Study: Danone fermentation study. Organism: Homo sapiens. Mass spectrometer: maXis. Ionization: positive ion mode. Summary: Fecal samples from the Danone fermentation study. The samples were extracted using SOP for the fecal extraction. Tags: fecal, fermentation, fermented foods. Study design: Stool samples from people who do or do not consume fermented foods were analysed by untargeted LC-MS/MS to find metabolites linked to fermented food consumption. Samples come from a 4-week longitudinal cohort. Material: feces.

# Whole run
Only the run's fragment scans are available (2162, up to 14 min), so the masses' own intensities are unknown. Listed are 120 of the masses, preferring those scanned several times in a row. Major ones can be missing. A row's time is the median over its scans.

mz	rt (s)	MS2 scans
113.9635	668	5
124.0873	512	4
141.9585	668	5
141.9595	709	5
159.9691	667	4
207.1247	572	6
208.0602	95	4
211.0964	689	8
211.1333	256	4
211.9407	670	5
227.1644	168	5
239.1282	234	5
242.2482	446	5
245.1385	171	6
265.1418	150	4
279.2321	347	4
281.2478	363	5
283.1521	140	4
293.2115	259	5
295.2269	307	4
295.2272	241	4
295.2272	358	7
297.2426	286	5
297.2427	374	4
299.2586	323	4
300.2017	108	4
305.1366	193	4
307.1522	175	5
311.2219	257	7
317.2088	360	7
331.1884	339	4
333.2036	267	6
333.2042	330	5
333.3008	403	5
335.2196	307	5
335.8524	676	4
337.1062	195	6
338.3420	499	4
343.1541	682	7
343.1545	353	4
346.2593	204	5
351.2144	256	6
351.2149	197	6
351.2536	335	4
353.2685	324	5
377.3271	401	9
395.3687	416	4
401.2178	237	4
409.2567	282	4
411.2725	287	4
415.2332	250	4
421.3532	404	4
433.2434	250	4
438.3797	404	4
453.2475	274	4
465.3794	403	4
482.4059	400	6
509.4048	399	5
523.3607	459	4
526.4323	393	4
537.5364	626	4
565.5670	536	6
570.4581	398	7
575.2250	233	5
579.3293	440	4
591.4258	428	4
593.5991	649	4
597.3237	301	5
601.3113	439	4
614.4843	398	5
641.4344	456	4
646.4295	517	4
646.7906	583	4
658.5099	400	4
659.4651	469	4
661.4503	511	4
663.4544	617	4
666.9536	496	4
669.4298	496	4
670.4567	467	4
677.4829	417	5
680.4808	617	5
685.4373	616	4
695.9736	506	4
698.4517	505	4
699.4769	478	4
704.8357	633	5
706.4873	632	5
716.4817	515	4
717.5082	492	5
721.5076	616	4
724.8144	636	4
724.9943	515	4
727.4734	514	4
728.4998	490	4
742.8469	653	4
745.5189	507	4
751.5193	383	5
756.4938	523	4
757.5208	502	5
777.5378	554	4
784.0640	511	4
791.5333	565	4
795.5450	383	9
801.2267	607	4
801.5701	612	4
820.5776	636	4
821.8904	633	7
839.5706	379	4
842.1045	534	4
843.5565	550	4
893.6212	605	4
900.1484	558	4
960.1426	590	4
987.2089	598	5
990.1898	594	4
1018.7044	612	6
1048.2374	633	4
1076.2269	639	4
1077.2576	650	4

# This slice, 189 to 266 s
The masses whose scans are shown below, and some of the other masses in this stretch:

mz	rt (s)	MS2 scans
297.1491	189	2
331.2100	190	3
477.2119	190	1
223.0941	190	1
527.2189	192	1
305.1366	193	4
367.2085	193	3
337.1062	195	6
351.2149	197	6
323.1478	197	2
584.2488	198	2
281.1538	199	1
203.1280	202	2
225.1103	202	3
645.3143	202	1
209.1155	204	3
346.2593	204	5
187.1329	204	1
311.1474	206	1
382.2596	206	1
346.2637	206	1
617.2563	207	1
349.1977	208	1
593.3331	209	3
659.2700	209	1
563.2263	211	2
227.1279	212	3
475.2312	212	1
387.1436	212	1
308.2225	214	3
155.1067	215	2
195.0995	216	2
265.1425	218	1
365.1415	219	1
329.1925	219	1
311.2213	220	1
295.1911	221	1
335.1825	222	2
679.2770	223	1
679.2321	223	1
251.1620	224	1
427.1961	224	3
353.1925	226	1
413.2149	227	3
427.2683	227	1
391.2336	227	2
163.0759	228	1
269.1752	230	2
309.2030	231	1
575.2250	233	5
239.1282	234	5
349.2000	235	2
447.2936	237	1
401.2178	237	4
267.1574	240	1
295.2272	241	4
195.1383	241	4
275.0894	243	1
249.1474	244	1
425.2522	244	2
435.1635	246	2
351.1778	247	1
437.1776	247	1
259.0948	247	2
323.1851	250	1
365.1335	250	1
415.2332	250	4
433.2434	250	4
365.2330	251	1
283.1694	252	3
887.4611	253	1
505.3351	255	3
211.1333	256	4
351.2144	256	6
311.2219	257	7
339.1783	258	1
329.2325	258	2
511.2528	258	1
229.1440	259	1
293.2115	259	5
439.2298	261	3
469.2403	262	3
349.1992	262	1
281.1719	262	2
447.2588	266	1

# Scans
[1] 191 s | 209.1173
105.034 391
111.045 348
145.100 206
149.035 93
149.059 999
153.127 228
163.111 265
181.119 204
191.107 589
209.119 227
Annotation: Composition C12H17O3+; not identified further. Confidence 1.00. Class: Benzene and substituted derivatives.
Assigned peaks:
- 105.034 C7H5O+
- 111.045 C6H7O2+
- 145.100 C11H13+
- 149.059 C9H9O2+
- 153.127 C10H17O+
- 163.111 C11H15O+
- 191.107 C12H15O2+
- 209.119 precursor

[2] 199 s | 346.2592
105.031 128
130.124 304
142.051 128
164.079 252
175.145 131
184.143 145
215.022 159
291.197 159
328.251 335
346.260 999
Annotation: Best ion formula, uncertain: C18H36NO5+. A better scan would help confirm this. Much of the strong signal is not assigned to this ion.

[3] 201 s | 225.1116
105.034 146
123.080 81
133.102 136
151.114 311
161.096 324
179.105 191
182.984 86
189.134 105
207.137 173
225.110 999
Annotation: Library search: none. Formula: undetermined. Neutral losses: HCl to 189.134, CH2O2 to 179.105, CH2O2 + H2O to 161.096. Low-mass fragments fit 133.102 C10H13+.

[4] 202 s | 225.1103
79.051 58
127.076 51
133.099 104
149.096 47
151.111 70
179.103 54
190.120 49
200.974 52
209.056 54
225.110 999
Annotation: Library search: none. Formula: undetermined. Neutral losses: C6H10O4 to 79.051. Low-mass fragments fit 127.076 C7H11O2+.

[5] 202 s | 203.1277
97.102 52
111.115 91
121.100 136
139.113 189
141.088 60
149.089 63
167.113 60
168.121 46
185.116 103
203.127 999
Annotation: Ion C10H19O4+, likely [M+H]+ of C10H18O4; structure open.

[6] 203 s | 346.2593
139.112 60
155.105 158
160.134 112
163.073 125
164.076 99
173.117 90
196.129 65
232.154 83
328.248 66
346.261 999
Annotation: Best ion formula, uncertain: C18H36NO5+. A better scan would help confirm this.

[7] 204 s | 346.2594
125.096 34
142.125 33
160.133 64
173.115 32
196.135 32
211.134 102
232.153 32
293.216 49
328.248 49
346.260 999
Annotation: Best ion formula, uncertain: C18H36NO5+. A better scan would help confirm this.

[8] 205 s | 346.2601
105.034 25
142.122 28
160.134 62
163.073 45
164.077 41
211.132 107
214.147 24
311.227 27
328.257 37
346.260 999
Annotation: Best ion formula, uncertain: C18H36NO5+. A better scan would help confirm this.

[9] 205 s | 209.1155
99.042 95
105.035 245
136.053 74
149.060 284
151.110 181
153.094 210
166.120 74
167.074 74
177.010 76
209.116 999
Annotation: Best ion formula, uncertain: C10H18NaO3+. A better scan would help confirm this.

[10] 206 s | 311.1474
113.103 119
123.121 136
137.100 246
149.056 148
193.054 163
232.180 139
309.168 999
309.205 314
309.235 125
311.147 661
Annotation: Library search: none. Formula: undetermined.

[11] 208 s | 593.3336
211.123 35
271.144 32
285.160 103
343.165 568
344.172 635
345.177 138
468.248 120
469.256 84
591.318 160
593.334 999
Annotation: Ion C33H45N4O6+, likely [M+H]+ of C33H44N4O6; structure open. Confidence 0.86. Class: Tetrapyrroles and derivatives.
Assigned peaks:
- 211.123 C14H15N2+
- 271.144 C16H19N2O2+
- 285.160 C17H21N2O2+
- 343.165 C19H23N2O4+
- 344.172 C19H24N2O4+•
- 468.248 C26H34N3O5+
- 469.256 C28H37O6+
- 593.334 precursor
Ranked candidates for C33H44N4O6 [M+H]+:
- CCC1=C(C)C(=O)NC1CC1=NC(=Cc2[nH]c(CC3NC(=O)C(CC)C3C)c(C)c2CCC(=O)O)C(CCC(=O)O)=C1C (in silico) 0.12
- CCC=C(C)C(Cc1[nH]c(C=C2N=C(CC3NC(=O)C(C)=C3CC)C(C)=C2CCC(=O)O)c(CCC(=O)O)c1C)NC=O 0.04
- not listed 0.84

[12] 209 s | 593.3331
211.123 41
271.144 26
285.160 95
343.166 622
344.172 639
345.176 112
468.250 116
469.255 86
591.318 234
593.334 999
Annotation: Ion C33H45N4O6+, likely [M+H]+ of C33H44N4O6; structure open. Confidence 0.86. Class: Tetrapyrroles and derivatives.
Assigned peaks:
- 211.123 C14H15N2+
- 271.144 C16H19N2O2+
- 285.160 C17H21N2O2+
- 343.166 C19H23N2O4+
- 344.172 C19H24N2O4+•
- 469.255 C28H37O6+
- 593.334 precursor
Ranked candidates for C33H44N4O6 [M+H]+:
- CCC1=C(C)C(=O)NC1CC1=NC(=Cc2[nH]c(CC3NC(=O)C(CC)C3C)c(C)c2CCC(=O)O)C(CCC(=O)O)=C1C (in silico) 0.12
- CCC=C(C)C(Cc1[nH]c(C=C2N=C(CC3NC(=O)C(C)=C3CC)C(C)=C2CCC(=O)O)c(CCC(=O)O)c1C)NC=O 0.04
- not listed 0.84

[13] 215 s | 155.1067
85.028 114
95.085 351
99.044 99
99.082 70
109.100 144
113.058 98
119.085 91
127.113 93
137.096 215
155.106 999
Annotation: Composition C9H15O2+; not identified further. Confidence 1.00.
Assigned peaks:
- 85.028 C4H5O2+
- 95.085 C7H11+
- 99.044 C5H7O2+
- 109.100 C8H13+
- 119.085 C9H11+
- 127.113 C8H15O+
- 137.096 C9H13O+
- 155.106 precursor

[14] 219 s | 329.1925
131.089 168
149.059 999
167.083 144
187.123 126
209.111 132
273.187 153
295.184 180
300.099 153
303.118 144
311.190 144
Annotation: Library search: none. Formula: undetermined.

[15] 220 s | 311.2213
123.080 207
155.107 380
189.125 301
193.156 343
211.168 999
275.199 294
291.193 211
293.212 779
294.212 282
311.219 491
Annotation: Composition C18H31O4+; not identified further. Confidence 0.99.
Assigned peaks:
- 123.080 C8H11O+
- 155.107 C9H15O2+
- 211.168 C13H23O2+
- 275.199 C18H27O2+
- 293.212 C18H29O3+
- 311.219 precursor

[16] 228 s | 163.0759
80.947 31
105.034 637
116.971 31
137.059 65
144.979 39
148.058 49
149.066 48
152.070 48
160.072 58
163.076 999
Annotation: Ion C10H11O2+, likely [M+H]+ of C10H10O2; structure open. Confidence 0.97.
Assigned peaks:
- 105.034 C7H5O+
- 137.059 C8H9O2+
- 163.076 precursor
Ranked candidates for C10H10O2 [M+H]+:
- Allyl benzoate, C=CCOC(=O)c1ccccc1 0.33
- Benzoylacetone, CC(=O)CC(=O)c1ccccc1 0.11
- 1-(7-methoxycyclohepta-1,3,4,6-tetraen-1-yl)ethanone, COC1=CC=C=CC=C1C(C)=O 0.11
- not listed 0.45

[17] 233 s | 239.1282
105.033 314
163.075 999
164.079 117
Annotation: Ion C13H19O4+, likely [M+H]+ of C13H18O4; structure open. Confidence 1.00. Class: Benzene and substituted derivatives.
Assigned peaks:
- 105.033 C7H5O+
- 163.075 C10H11O2+

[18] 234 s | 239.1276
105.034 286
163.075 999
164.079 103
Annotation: Ion C13H19O4+, likely [M+H]+ of C13H18O4; structure open. Confidence 1.00. Class: Benzene and substituted derivatives.
Assigned peaks:
- 105.034 C7H5O+
- 163.075 C10H11O2+

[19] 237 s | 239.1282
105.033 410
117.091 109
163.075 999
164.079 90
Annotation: Ion C13H19O4+, likely [M+H]+ of C13H18O4; structure open. Confidence 1.00. Class: Benzene and substituted derivatives.
Assigned peaks:
- 105.033 C7H5O+
- 117.091 C6H13O2+
- 163.075 C10H11O2+

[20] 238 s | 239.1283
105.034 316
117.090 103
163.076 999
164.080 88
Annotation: Ion C13H19O4+, likely [M+H]+ of C13H18O4; structure open. Confidence 1.00. Class: Benzene and substituted derivatives.
Assigned peaks:
- 105.034 C7H5O+
- 163.076 C10H11O2+

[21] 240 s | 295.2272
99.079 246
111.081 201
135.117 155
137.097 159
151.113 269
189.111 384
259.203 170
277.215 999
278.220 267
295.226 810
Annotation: Composition C18H31O3+; not identified further. Confidence 1.00.
Assigned peaks:
- 99.079 C6H11O+
- 111.081 C7H11O+
- 135.117 C10H15+
- 137.097 C9H13O+
- 151.113 C10H15O+
- 277.215 C18H29O2+
- 295.226 precursor

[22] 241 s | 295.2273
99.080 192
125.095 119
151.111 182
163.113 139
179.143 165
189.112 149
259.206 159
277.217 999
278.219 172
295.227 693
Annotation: Composition C18H31O3+; not identified further. Confidence 1.00.
Assigned peaks:
- 99.080 C6H11O+
- 125.095 C8H13O+
- 151.111 C10H15O+
- 163.113 C11H15O+
- 179.143 C12H19O+
- 259.206 C18H27O+
- 277.217 C18H29O2+
- 295.227 precursor

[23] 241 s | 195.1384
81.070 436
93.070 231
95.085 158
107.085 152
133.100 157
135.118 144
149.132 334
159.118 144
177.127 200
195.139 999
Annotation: Composition C12H19O2+; not identified further. Confidence 1.00.
Assigned peaks:
- 81.070 C6H9+
- 93.070 C7H9+
- 95.085 C7H11+
- 107.085 C8H11+
- 133.100 C10H13+
- 149.132 C11H17+
- 159.118 C12H15+
- 177.127 C12H17O+
- 195.139 precursor

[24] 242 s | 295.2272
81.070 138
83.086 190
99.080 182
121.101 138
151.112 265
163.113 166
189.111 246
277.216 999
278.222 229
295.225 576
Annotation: Composition C18H31O3+; not identified further. Confidence 1.00.
Assigned peaks:
- 81.070 C6H9+
- 83.086 C6H11+
- 99.080 C6H11O+
- 121.101 C9H13+
- 151.112 C10H15O+
- 163.113 C11H15O+
- 277.216 C18H29O2+
- 278.222 C18H30O2+•
- 295.225 precursor

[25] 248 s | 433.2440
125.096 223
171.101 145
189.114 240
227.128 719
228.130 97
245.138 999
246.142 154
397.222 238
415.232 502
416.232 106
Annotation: Best ion formula, uncertain: C21H37O9+.
Assigned peaks:
- 125.096 C8H13O+
- 171.101 C9H15O3+
- 189.114 C9H17O4+
- 227.128 C12H19O4+
- 245.138 C12H21O5+
- 397.222 C21H33O7+
- 415.232 C21H35O8+

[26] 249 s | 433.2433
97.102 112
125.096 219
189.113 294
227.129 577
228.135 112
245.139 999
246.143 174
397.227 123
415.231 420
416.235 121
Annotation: Best ion formula, uncertain: C21H37O9+.
Assigned peaks:
- 97.102 C7H13+
- 125.096 C8H13O+
- 189.113 C9H17O4+
- 227.129 C12H19O4+
- 245.139 C12H21O5+
- 415.231 C21H35O8+

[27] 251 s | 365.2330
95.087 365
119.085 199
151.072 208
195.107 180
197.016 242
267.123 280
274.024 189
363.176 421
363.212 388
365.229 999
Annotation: Best ion formula, uncertain: C21H33O5+.

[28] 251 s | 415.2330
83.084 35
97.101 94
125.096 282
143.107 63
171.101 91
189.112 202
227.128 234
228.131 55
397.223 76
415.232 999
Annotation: Composition C21H35O8+; not identified further. Confidence 0.96.
Assigned peaks:
- 83.084 C6H11+
- 97.101 C7H13+
- 125.096 C8H13O+
- 143.107 C8H15O2+
- 171.101 C9H15O3+
- 189.112 C9H17O4+
- 227.128 C12H19O4+
- 397.223 C21H33O7+
- 415.232 precursor

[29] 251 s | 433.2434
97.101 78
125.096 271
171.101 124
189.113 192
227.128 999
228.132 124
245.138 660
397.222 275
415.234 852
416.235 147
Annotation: Best ion formula, uncertain: C21H37O9+.
Assigned peaks:
- 97.101 C7H13+
- 125.096 C8H13O+
- 171.101 C9H15O3+
- 189.113 C9H17O4+
- 227.128 C12H19O4+
- 245.138 C12H21O5+
- 397.222 C21H33O7+
- 415.234 C21H35O8+

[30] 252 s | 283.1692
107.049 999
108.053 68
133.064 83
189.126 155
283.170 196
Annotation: Composition C19H23O2+; not identified further. Confidence 1.00.
Assigned peaks:
- 107.049 C7H7O+
- 133.064 C9H9O+
- 189.126 C13H17O+
- 283.170 precursor
Ranked candidates for C19H24O3 [M+H-H2O]+:
- Centrolobol, Oc1ccc(CCCCC(O)CCc2ccc(O)cc2)cc1 0.10
- not listed 0.90

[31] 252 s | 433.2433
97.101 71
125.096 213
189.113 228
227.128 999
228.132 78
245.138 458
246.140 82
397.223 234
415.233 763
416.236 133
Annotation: Best ion formula, uncertain: C21H37O9+.
Assigned peaks:
- 97.101 C7H13+
- 125.096 C8H13O+
- 189.113 C9H17O4+
- 227.128 C12H19O4+
- 245.138 C12H21O5+
- 397.223 C21H33O7+
- 415.233 C21H35O8+

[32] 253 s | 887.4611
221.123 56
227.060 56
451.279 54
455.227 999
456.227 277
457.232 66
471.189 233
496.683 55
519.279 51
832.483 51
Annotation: Best ion formula, uncertain: C42H72NaO18+.
Assigned peaks:
- 451.279 C27H40NaO4+
- 471.189 C22H31O11+

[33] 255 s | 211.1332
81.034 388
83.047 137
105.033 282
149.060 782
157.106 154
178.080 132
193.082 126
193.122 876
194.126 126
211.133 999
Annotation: Composition C12H19O3+; not identified further. Confidence 0.99.
Assigned peaks:
- 81.034 C5H5O+
- 105.033 C7H5O+
- 149.060 C9H9O2+
- 193.122 C12H17O2+
- 211.133 precursor

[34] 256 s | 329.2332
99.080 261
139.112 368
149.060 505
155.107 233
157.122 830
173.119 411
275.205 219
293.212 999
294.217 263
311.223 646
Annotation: Ion C18H33O5+, likely [M+H]+ of C18H32O5; structure open. Confidence 0.81.
Assigned peaks:
- 99.080 C6H11O+
- 139.112 C9H15O+
- 149.060 C9H9O2+
- 155.107 C9H15O2+
- 157.122 C9H17O2+
- 293.212 C18H29O3+
- 311.223 C18H31O4+

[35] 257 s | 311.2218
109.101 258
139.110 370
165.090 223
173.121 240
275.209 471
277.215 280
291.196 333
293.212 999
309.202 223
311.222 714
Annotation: Elutes with scan 34, and together they fit one molecule, C18H32O5, as [M+H]+ there and [M+H-H2O]+ here. The ion is then C18H31O4+.

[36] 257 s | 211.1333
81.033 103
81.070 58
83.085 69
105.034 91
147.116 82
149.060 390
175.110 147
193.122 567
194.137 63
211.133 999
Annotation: Composition C12H19O3+; not identified further. Confidence 1.00.
Assigned peaks:
- 81.033 C5H5O+
- 81.070 C6H9+
- 83.085 C6H11+
- 105.034 C7H5O+
- 147.116 C11H15+
- 149.060 C9H9O2+
- 193.122 C12H17O2+
- 211.133 precursor

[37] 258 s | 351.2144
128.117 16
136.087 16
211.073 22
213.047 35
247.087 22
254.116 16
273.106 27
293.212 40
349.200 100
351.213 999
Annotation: Appears at about the same time as scan 34, and together they fit one molecule, C18H32O5, as [M+H]+ there and [M+Na]+ here. From this scan alone: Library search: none. Formula: undetermined. Low-mass fragments fit 128.117 C6H14N3+.

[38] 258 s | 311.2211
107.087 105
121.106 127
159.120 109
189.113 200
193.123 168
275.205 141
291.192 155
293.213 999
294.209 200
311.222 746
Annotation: Appears at about the same time as scan 34, and together they fit one molecule, C18H32O5, as [M+H]+ there and [M+H-H2O]+ here. The ion is then C18H31O4+.
Assigned peaks:
- 107.087 C8H11+
- 189.113 C9H17O4+
- 193.123 C12H17O2+
- 293.213 C18H29O3+
- 311.222 precursor

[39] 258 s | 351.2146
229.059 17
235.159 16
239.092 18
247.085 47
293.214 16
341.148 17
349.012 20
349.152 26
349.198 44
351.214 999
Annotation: Appears at about the same time as scan 34, and the two masses fit one molecule, C18H32O5, as [M+H]+ there and [M+Na]+ here. From this scan alone: Best ion formula, uncertain: C20H31O5+. A better scan would help confirm this.

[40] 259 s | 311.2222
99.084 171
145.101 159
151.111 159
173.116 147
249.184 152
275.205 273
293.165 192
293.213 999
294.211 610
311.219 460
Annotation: Elutes with scan 34, and the two masses fit one molecule, C18H32O5, as [M+H]+ there and [M+H-H2O]+ here. The ion is then C18H31O4+.

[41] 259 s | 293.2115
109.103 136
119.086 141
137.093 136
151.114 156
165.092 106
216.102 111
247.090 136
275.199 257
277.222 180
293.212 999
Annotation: Comes out with scan 34, and the two masses fit one molecule, C18H32O5, as [M+H]+ there and [M+H-2H2O]+ here. That would make the ion C18H29O3+.

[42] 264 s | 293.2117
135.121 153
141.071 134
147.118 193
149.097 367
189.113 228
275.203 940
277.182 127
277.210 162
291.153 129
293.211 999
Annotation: Comes out with scan 34, and together they fit one molecule, C18H32O5, as [M+H]+ there and [M+H-2H2O]+ here. So this ion is probably C18H29O3+.
Assigned peaks:
- 149.097 C10H13O+
- 275.203 C18H27O2+
- 293.211 precursor

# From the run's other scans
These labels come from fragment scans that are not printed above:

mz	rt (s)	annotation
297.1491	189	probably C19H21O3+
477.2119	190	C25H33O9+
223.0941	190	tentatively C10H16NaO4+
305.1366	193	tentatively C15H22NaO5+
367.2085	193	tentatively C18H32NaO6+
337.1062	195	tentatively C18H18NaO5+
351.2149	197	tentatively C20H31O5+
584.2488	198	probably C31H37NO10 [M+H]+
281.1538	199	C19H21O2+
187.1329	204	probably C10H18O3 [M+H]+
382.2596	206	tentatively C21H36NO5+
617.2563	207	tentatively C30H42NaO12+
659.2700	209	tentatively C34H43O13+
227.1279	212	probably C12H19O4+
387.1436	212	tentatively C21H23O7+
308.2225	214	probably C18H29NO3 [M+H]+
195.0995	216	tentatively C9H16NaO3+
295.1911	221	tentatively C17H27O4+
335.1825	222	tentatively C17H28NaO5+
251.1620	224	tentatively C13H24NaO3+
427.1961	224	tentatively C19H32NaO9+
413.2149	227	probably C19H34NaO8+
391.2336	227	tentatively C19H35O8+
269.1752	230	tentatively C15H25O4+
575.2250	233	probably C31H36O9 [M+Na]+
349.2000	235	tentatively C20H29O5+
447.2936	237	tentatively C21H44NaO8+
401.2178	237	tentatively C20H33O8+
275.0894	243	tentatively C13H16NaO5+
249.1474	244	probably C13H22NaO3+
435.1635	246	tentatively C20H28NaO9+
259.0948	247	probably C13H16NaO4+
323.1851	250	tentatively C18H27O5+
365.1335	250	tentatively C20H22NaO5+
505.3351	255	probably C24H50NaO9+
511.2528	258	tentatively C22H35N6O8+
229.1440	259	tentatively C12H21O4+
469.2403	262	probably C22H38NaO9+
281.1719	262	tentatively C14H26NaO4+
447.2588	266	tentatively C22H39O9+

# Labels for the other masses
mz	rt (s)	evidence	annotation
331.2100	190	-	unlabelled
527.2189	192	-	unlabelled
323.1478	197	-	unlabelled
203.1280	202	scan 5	probably C10H18O4 [M+H]+
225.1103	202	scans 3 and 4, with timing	probably [M+Na]+ of the molecule that gives 203.1280 (C10H18O4)
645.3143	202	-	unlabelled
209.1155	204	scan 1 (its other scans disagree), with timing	C12H17O3+, though it may just be [M+Na]+ of the molecule that gives 187.1329 (C10H18O3)
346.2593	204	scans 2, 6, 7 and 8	tentatively C18H36NO5+ (the spectrum may be mixed)
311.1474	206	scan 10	unlabelled
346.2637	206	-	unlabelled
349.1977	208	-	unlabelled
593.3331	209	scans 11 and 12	probably C33H44N4O6 [M+H]+
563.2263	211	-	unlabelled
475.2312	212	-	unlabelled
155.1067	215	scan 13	C9H15O2+
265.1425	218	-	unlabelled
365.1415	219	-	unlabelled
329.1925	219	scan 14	unlabelled
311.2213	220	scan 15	C18H31O4+
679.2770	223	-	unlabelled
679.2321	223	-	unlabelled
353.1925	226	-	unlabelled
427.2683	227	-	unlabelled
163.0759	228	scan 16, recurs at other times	probably C10H10O2 [M+H]+ (perhaps background, or a peak's tail)
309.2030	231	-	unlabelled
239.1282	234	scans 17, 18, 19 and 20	probably C13H18O4 [M+H]+
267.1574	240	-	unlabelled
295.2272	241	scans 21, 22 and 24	C18H31O3+
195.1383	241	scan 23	C12H19O2+
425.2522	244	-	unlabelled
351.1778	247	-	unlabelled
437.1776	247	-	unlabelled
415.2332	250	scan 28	C21H35O8+
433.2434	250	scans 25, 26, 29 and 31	tentatively C21H37O9+
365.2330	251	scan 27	tentatively C21H33O5+
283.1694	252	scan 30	C19H23O2+
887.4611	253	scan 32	tentatively C42H72NaO18+
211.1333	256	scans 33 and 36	C12H19O3+
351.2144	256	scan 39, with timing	tentatively C20H31O5+, though it may just be [M+Na]+ of the molecule that gives 329.2325 (C18H32O5)
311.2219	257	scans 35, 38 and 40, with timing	probably [M+H-H2O]+ of the molecule that gives 329.2325 (C18H32O5)
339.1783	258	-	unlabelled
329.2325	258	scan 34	probably C18H32O5 [M+H]+
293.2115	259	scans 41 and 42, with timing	probably [M+H-2H2O]+ of the molecule that gives 329.2325 (C18H32O5)
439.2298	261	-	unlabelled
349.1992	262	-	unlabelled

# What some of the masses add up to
- At 202 s, 2 masses probably come from one molecule, C10H18O4: 203.1280 [M+H]+ and 225.1103 [M+Na]+.
- At 258 s, 3 masses probably come from one molecule, C18H32O5: 329.2325 [M+H]+, 311.2219 [M+H-H2O]+ and 293.2115 [M+H-2H2O]+.